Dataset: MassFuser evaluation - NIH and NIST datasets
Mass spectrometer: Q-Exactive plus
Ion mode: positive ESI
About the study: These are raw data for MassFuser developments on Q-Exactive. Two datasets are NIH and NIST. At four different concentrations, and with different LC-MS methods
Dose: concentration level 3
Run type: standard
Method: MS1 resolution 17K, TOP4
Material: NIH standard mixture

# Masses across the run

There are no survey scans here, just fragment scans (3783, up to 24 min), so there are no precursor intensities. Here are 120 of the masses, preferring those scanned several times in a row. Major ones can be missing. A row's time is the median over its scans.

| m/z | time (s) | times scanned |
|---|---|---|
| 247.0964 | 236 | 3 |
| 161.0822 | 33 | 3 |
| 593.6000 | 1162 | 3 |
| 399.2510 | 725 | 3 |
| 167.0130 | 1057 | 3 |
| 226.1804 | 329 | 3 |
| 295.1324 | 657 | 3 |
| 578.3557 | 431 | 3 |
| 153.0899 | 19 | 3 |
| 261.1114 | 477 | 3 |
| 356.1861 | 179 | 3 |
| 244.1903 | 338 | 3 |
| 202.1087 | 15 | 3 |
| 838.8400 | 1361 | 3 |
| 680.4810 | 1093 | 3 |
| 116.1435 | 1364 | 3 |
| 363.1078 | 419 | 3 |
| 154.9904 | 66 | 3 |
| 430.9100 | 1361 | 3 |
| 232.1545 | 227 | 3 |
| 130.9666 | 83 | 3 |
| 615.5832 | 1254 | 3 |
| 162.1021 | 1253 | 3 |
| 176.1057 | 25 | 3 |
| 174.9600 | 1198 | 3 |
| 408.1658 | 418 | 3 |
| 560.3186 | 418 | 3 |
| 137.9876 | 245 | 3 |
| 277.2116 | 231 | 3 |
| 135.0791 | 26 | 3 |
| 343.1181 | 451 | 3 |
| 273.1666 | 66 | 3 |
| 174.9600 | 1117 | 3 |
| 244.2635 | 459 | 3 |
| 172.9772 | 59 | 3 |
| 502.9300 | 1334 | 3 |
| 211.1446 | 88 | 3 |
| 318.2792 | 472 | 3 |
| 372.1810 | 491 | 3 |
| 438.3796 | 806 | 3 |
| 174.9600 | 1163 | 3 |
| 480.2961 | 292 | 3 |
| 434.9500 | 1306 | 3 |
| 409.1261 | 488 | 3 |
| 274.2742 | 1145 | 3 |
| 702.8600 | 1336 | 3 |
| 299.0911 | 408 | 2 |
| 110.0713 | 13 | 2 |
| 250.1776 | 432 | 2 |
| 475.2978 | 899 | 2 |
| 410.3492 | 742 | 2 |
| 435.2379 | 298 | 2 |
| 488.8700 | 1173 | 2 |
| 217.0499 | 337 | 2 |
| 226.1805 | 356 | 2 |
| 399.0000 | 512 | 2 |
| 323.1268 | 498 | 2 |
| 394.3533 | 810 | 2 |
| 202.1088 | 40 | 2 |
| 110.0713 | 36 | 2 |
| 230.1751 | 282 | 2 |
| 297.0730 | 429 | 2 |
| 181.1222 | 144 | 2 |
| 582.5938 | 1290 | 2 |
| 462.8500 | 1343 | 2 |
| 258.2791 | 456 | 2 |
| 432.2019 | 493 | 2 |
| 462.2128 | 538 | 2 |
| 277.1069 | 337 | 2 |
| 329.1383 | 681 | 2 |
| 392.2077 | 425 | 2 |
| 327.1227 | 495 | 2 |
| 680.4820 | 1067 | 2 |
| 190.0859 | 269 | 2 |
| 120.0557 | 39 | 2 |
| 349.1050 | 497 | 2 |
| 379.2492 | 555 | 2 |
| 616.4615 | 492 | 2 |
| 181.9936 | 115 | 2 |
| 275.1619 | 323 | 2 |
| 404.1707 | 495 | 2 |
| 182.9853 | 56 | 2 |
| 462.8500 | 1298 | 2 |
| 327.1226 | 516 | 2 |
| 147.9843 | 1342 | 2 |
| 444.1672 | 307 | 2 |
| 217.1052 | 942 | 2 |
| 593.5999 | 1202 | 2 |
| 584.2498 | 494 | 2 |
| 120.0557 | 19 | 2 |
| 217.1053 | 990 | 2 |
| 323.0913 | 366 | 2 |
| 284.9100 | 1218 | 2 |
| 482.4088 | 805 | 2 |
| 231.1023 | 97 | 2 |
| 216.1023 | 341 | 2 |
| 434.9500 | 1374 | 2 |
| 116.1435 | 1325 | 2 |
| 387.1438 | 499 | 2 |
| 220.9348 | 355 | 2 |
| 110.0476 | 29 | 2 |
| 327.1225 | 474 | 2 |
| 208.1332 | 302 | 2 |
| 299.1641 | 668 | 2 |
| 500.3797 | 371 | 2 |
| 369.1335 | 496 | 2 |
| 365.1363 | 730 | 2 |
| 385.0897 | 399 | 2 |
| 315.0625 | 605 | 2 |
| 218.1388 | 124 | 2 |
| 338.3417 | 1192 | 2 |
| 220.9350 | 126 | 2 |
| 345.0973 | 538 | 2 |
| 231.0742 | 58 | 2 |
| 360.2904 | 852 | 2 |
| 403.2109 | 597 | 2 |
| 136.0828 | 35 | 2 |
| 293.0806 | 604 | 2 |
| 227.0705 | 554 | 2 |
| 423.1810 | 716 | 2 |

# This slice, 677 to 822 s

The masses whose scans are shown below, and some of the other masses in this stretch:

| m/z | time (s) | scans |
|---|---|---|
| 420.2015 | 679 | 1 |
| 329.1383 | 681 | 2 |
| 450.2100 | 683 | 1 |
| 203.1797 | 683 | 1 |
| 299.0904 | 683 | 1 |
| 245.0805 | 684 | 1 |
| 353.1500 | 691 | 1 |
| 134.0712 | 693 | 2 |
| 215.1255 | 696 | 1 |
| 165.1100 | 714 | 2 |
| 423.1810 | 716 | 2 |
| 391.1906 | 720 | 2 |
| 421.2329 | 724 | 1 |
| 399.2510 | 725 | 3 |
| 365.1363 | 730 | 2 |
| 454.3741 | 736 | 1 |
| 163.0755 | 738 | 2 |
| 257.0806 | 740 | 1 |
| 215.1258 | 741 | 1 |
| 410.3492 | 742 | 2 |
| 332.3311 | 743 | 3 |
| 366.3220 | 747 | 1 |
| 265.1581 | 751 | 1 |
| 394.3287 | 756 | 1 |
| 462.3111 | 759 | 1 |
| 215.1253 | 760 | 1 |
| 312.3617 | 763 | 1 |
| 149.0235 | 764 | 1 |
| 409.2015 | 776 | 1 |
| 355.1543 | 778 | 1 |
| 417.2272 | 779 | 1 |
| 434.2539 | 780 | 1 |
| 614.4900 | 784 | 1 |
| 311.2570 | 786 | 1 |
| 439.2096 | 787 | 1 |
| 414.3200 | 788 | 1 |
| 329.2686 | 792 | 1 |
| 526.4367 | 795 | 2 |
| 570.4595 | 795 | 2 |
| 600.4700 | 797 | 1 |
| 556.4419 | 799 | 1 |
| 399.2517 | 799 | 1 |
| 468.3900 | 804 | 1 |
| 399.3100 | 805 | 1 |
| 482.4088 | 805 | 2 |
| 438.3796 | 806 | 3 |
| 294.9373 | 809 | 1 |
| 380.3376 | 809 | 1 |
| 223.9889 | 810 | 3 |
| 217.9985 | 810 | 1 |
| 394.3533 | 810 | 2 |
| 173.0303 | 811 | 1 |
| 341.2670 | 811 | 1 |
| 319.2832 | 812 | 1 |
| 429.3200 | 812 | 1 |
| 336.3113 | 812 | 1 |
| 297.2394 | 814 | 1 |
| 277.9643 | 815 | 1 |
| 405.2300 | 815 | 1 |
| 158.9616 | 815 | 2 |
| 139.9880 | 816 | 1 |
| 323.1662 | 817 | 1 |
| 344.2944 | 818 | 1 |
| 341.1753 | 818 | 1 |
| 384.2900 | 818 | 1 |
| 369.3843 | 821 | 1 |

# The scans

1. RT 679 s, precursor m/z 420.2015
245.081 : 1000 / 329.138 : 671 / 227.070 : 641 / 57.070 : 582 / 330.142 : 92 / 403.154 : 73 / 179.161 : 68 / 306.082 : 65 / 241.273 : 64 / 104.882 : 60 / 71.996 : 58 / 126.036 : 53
C22H30NO7+; most likely C22H26O7 as [M+NH4]+. No structure assigned. Class: Coumarins and derivatives.

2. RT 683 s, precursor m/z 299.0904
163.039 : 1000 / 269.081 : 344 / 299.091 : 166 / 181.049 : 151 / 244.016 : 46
Ion formula C17H15O5+; adduct and structure open.

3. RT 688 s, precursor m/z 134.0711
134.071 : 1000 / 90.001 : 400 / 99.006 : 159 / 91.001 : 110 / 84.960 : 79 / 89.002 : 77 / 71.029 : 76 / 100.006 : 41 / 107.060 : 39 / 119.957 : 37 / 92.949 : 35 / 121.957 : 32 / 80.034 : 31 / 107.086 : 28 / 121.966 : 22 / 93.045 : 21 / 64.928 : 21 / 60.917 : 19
Best ion formula, uncertain: C7H8N3+. The call may need more than this one scan.

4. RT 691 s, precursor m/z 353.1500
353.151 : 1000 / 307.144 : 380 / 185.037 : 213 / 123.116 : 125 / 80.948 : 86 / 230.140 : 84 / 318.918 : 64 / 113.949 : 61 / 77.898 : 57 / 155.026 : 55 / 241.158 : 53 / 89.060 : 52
Losses from the precursor: CH2O2 to 307.144. Best ion formula, uncertain: C20H21N2O4+.

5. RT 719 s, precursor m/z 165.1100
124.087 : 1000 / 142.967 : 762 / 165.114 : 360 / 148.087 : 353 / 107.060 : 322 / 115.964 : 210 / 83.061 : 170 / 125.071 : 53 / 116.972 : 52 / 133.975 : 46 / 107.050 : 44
Unknown.

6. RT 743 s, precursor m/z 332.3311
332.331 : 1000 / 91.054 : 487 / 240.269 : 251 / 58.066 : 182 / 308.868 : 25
Peaks explained: 240.269 C16H34N+, 91.054 C7H7+, 58.066 C3H8N+. Ion formula C23H42N+; adduct and structure open. Class: Benzene and substituted derivatives.

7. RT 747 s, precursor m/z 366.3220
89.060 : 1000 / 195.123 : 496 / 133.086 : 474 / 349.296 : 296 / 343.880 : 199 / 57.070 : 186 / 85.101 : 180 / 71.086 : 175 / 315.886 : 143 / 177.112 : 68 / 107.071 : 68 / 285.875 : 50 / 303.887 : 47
C19H44NO5+; most likely C19H40O5 as [M+NH4]+. No structure assigned. Class: Organooxygen compounds.
Possible structures for C19H40O5 [M+NH4]+ (probability):
- 50% 2-[2-[2-(2-undecoxyethoxy)ethoxy]ethoxy]ethanol, CCCCCCCCCCCOCCOCCOCCOCCO
- 4% 2-[2-[2-[2-(9-methyldecoxy)ethoxy]ethoxy]ethoxy]ethanol, CC(C)CCCCCCCCOCCOCCOCCOCCO
- 46% something else

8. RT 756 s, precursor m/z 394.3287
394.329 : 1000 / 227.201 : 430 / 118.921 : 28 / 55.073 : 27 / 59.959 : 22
Ion formula C22H45NNaO3+; adduct and structure open. This ion alone may not settle the call.

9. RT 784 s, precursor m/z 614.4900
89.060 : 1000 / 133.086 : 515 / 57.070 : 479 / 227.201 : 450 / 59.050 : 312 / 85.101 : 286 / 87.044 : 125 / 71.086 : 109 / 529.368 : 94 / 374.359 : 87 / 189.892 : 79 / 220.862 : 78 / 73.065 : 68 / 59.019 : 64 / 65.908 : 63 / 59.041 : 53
Unassigned.

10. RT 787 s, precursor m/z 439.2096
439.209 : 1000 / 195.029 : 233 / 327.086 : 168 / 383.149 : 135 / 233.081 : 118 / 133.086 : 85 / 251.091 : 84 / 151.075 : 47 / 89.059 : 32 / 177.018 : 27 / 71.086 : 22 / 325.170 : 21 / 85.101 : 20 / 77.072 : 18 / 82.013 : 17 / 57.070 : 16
C26H31O6+; most likely C26H30O6 as [M+H]+. No structure assigned. Class: Flavonoids.
Possible structures for C26H30O6 [M+H]+ (probability):
- 17% COc1ccc(C2CC(=O)c3c(O)c(CC=C(C)C)c(O)c(CC=C(C)C)c3O2)cc1O (in silico)
- 4% COc1cc(C2CC(=O)c3c(O)c(CC=C(C)C)c(O)c(CC=C(C)C)c3O2)ccc1O
- 79% something else

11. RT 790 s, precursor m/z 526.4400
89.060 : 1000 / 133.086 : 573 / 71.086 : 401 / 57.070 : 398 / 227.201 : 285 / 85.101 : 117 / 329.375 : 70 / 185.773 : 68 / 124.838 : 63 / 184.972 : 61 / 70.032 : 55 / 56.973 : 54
Unassigned.

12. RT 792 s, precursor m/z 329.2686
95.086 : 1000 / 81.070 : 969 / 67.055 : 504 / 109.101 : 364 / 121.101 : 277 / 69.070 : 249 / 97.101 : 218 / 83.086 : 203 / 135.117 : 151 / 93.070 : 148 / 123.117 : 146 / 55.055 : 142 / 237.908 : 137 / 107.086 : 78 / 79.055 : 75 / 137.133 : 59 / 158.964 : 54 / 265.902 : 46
Peaks explained: 109.101 C8H13+, 95.086 C7H11+, 81.070 C6H9+, 67.055 C5H7+. C19H37O4+; most likely C19H36O4 as [M+H]+. No structure assigned. Class: Fatty Acyls.

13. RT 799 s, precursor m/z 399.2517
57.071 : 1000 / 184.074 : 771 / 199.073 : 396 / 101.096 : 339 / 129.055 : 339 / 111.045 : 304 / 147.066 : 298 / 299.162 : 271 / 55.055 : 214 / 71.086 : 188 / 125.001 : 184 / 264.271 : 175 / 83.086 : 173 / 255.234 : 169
Unassigned.

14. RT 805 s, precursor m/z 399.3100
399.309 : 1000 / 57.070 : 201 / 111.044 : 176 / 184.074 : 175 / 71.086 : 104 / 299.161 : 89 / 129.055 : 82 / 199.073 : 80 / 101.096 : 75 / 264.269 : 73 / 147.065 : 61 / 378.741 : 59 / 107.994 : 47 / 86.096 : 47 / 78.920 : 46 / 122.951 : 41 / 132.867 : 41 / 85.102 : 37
Unknown.

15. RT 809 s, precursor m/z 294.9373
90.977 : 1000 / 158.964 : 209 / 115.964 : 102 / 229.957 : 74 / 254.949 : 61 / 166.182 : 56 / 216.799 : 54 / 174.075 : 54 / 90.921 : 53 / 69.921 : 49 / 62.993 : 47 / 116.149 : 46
Reads as salt cluster ion.

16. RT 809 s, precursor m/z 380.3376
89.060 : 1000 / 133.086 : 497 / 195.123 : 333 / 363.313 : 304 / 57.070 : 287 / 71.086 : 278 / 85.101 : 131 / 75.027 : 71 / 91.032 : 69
Likely 3,6,9,12-Tetraoxatetracosan-1-ol, CCCCCCCCCCCCOCCOCCOCCOCCO or a close isomer (C20H42O5, [M+NH4]+). Class: Organooxygen compounds.

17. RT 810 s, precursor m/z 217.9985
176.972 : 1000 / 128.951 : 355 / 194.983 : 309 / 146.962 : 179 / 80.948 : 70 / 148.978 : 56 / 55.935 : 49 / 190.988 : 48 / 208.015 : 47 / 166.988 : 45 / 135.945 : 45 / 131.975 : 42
Reads as inorganic or metal-containing ion.

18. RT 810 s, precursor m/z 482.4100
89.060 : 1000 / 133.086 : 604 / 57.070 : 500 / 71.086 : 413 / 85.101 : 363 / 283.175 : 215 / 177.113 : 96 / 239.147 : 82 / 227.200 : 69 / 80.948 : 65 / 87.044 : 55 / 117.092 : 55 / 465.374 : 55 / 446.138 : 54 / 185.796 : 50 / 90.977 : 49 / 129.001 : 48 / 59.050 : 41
Unassigned.

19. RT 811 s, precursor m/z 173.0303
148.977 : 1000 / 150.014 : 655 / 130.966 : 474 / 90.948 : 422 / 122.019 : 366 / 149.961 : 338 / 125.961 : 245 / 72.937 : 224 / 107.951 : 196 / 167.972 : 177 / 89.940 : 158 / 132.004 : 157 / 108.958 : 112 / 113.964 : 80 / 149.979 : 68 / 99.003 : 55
Reads as inorganic or metal-containing ion.

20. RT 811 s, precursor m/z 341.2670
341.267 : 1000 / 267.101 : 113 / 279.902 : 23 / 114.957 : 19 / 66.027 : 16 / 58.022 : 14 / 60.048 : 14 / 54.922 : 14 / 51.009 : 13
Ion formula C18H38NaO4+; adduct and structure open. This ion alone may not settle the call.

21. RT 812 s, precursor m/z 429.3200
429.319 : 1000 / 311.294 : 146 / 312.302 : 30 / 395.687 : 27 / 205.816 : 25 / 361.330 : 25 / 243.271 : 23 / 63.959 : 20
[M+Na]+ of C22H46O6; a weak lead is Laureth-5, CCCCCCCCCCCCOCCOCCOCCOCCOCCO or something close to it. Class: Organooxygen compounds. This ion alone may not settle the call.

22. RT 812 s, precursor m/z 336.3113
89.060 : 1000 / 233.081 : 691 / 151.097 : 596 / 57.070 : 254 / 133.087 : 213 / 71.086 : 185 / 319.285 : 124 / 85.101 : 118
Losses from the precursor: NH3 to 319.285. [M+NH4]+ of C18H38O4; a weak lead is Triethylene Glycol Monododecyl Ether, CCCCCCCCCCCCOCCOCCOCCO or something close to it. Class: Organooxygen compounds.

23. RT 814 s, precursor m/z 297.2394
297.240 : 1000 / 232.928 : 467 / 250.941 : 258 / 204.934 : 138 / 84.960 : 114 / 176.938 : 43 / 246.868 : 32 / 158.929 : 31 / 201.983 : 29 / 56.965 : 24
Reads as inorganic or metal-containing ion.

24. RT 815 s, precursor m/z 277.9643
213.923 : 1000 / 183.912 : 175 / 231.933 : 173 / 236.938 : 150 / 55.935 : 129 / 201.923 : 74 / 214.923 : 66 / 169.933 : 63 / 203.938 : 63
Reads as inorganic or metal-containing ion.

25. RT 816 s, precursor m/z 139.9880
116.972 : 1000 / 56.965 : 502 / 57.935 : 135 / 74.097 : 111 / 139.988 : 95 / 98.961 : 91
Reads as inorganic or metal-containing ion.

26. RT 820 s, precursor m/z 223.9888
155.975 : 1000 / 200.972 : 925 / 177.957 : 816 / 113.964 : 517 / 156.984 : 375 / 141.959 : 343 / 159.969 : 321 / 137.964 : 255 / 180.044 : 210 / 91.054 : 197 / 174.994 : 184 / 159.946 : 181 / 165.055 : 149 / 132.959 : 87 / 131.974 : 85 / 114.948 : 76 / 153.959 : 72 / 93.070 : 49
Reads as inorganic or metal-containing ion.

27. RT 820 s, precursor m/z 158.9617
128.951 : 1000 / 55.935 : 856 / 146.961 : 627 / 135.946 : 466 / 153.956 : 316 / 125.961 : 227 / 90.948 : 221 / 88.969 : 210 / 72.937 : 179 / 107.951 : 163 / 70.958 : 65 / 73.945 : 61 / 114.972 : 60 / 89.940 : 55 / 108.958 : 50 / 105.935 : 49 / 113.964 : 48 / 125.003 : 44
Reads as salt cluster ion.

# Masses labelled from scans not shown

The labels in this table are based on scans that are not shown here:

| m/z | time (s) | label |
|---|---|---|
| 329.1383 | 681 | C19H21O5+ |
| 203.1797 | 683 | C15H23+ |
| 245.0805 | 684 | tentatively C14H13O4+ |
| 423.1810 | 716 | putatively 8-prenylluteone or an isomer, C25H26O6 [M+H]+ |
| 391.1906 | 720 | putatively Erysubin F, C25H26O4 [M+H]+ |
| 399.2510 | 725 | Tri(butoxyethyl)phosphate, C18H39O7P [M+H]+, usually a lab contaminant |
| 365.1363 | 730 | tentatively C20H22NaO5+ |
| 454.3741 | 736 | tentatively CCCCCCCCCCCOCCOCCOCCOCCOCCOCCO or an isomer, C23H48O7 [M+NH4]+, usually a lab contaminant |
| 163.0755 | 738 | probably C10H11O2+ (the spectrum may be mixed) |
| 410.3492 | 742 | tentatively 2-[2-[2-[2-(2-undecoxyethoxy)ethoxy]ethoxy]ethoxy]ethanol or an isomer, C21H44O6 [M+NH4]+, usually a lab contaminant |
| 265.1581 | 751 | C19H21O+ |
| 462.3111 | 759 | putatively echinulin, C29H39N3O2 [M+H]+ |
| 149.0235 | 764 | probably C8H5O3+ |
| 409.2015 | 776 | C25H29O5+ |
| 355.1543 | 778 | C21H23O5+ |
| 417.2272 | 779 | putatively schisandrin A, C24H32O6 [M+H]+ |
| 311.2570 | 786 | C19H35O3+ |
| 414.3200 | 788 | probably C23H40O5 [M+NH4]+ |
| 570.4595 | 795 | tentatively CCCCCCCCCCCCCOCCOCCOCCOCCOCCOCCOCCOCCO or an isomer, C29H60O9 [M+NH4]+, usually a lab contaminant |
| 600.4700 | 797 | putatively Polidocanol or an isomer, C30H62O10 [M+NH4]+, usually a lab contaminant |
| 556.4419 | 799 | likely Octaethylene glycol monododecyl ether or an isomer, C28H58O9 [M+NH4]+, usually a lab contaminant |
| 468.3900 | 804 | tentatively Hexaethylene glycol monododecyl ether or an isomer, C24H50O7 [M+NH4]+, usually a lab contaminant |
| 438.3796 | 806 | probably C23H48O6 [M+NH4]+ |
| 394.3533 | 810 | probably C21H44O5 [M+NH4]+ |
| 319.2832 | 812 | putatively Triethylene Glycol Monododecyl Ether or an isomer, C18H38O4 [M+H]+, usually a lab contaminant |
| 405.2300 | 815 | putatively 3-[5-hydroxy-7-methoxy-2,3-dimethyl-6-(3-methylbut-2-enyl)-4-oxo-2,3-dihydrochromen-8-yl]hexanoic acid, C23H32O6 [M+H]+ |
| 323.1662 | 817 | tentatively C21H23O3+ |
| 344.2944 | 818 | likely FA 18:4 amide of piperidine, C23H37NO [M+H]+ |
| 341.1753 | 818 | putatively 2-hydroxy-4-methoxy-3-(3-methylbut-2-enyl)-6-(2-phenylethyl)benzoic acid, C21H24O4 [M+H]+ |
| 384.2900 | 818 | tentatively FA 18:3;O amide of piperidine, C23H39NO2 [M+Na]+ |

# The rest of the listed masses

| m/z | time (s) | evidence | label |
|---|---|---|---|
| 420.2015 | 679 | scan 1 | probably C22H26O7 [M+NH4]+ |
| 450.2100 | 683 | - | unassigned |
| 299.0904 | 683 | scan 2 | C17H15O5+ |
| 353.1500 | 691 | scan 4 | tentatively C20H21N2O4+ |
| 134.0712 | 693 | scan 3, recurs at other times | tentatively C7H8N3+ (perhaps background, or a peak's tail) |
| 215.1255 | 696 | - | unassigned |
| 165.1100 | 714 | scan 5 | unassigned |
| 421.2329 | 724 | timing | probably [M+Na]+ of the molecule that gives 399.2510 (Tri(butoxyethyl)phosphate), usually a lab contaminant |
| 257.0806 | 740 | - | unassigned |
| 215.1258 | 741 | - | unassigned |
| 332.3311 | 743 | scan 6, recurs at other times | C23H42N+ (perhaps background, or a peak's tail) |
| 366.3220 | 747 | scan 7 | probably C19H40O5 [M+NH4]+ |
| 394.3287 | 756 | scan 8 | probably C22H45NNaO3+ |
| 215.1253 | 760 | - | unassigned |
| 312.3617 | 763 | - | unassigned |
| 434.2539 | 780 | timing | probably [M+NH4]+ of the molecule that gives 417.2272 (putatively schisandrin A) |
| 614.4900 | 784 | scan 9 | unassigned |
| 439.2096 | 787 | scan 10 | probably C26H30O6 [M+H]+ |
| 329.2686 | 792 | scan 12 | probably C19H36O4 [M+H]+ |
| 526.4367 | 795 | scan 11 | unassigned |
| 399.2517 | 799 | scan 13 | unassigned |
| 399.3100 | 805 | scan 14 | unassigned |
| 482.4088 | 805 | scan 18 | unassigned |
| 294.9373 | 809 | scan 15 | probably a salt cluster ion |
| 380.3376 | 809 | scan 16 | likely 3,6,9,12-Tetraoxatetracosan-1-ol or an isomer, C20H42O5 [M+NH4]+, usually a lab contaminant |
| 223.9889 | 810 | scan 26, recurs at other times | probably an inorganic or metal-containing ion (perhaps background, or a peak's tail) |
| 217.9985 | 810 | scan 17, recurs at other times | probably an inorganic or metal-containing ion (perhaps background, or a peak's tail) |
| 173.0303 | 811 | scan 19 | probably an inorganic or metal-containing ion |
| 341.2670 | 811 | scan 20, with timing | probably [M+Na]+ of the molecule that gives 336.3113 (tentatively Triethylene Glycol Monododecyl Ether or an isomer), usually a lab contaminant |
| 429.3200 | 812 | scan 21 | tentatively Laureth-5 or an isomer, C22H46O6 [M+Na]+, usually a lab contaminant |
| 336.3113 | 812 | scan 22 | tentatively Triethylene Glycol Monododecyl Ether or an isomer, C18H38O4 [M+NH4]+, usually a lab contaminant |
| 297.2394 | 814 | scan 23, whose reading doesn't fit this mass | unassigned |
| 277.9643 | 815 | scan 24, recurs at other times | probably an inorganic or metal-containing ion (perhaps background, or a peak's tail) |
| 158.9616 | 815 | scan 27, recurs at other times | probably a salt cluster ion (perhaps background, or a peak's tail) |
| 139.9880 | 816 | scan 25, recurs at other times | probably an inorganic or metal-containing ion (perhaps background, or a peak's tail) |
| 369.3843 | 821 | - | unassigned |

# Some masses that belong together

- At 725 s, 2 masses probably come from one molecule, Tri(butoxyethyl)phosphate (C18H39O7P), usually a lab contaminant: 399.2510 [M+H]+ and 421.2329 [M+Na]+.
- At 779 s, 2 masses probably come from one molecule, putatively schisandrin A (C24H32O6): 417.2272 [M+H]+ and 434.2539 [M+NH4]+.
- At 812 s, 2 masses probably come from one molecule, tentatively Triethylene Glycol Monododecyl Ether or an isomer (C18H38O4), usually a lab contaminant: 336.3113 [M+NH4]+ and 341.2670 [M+Na]+.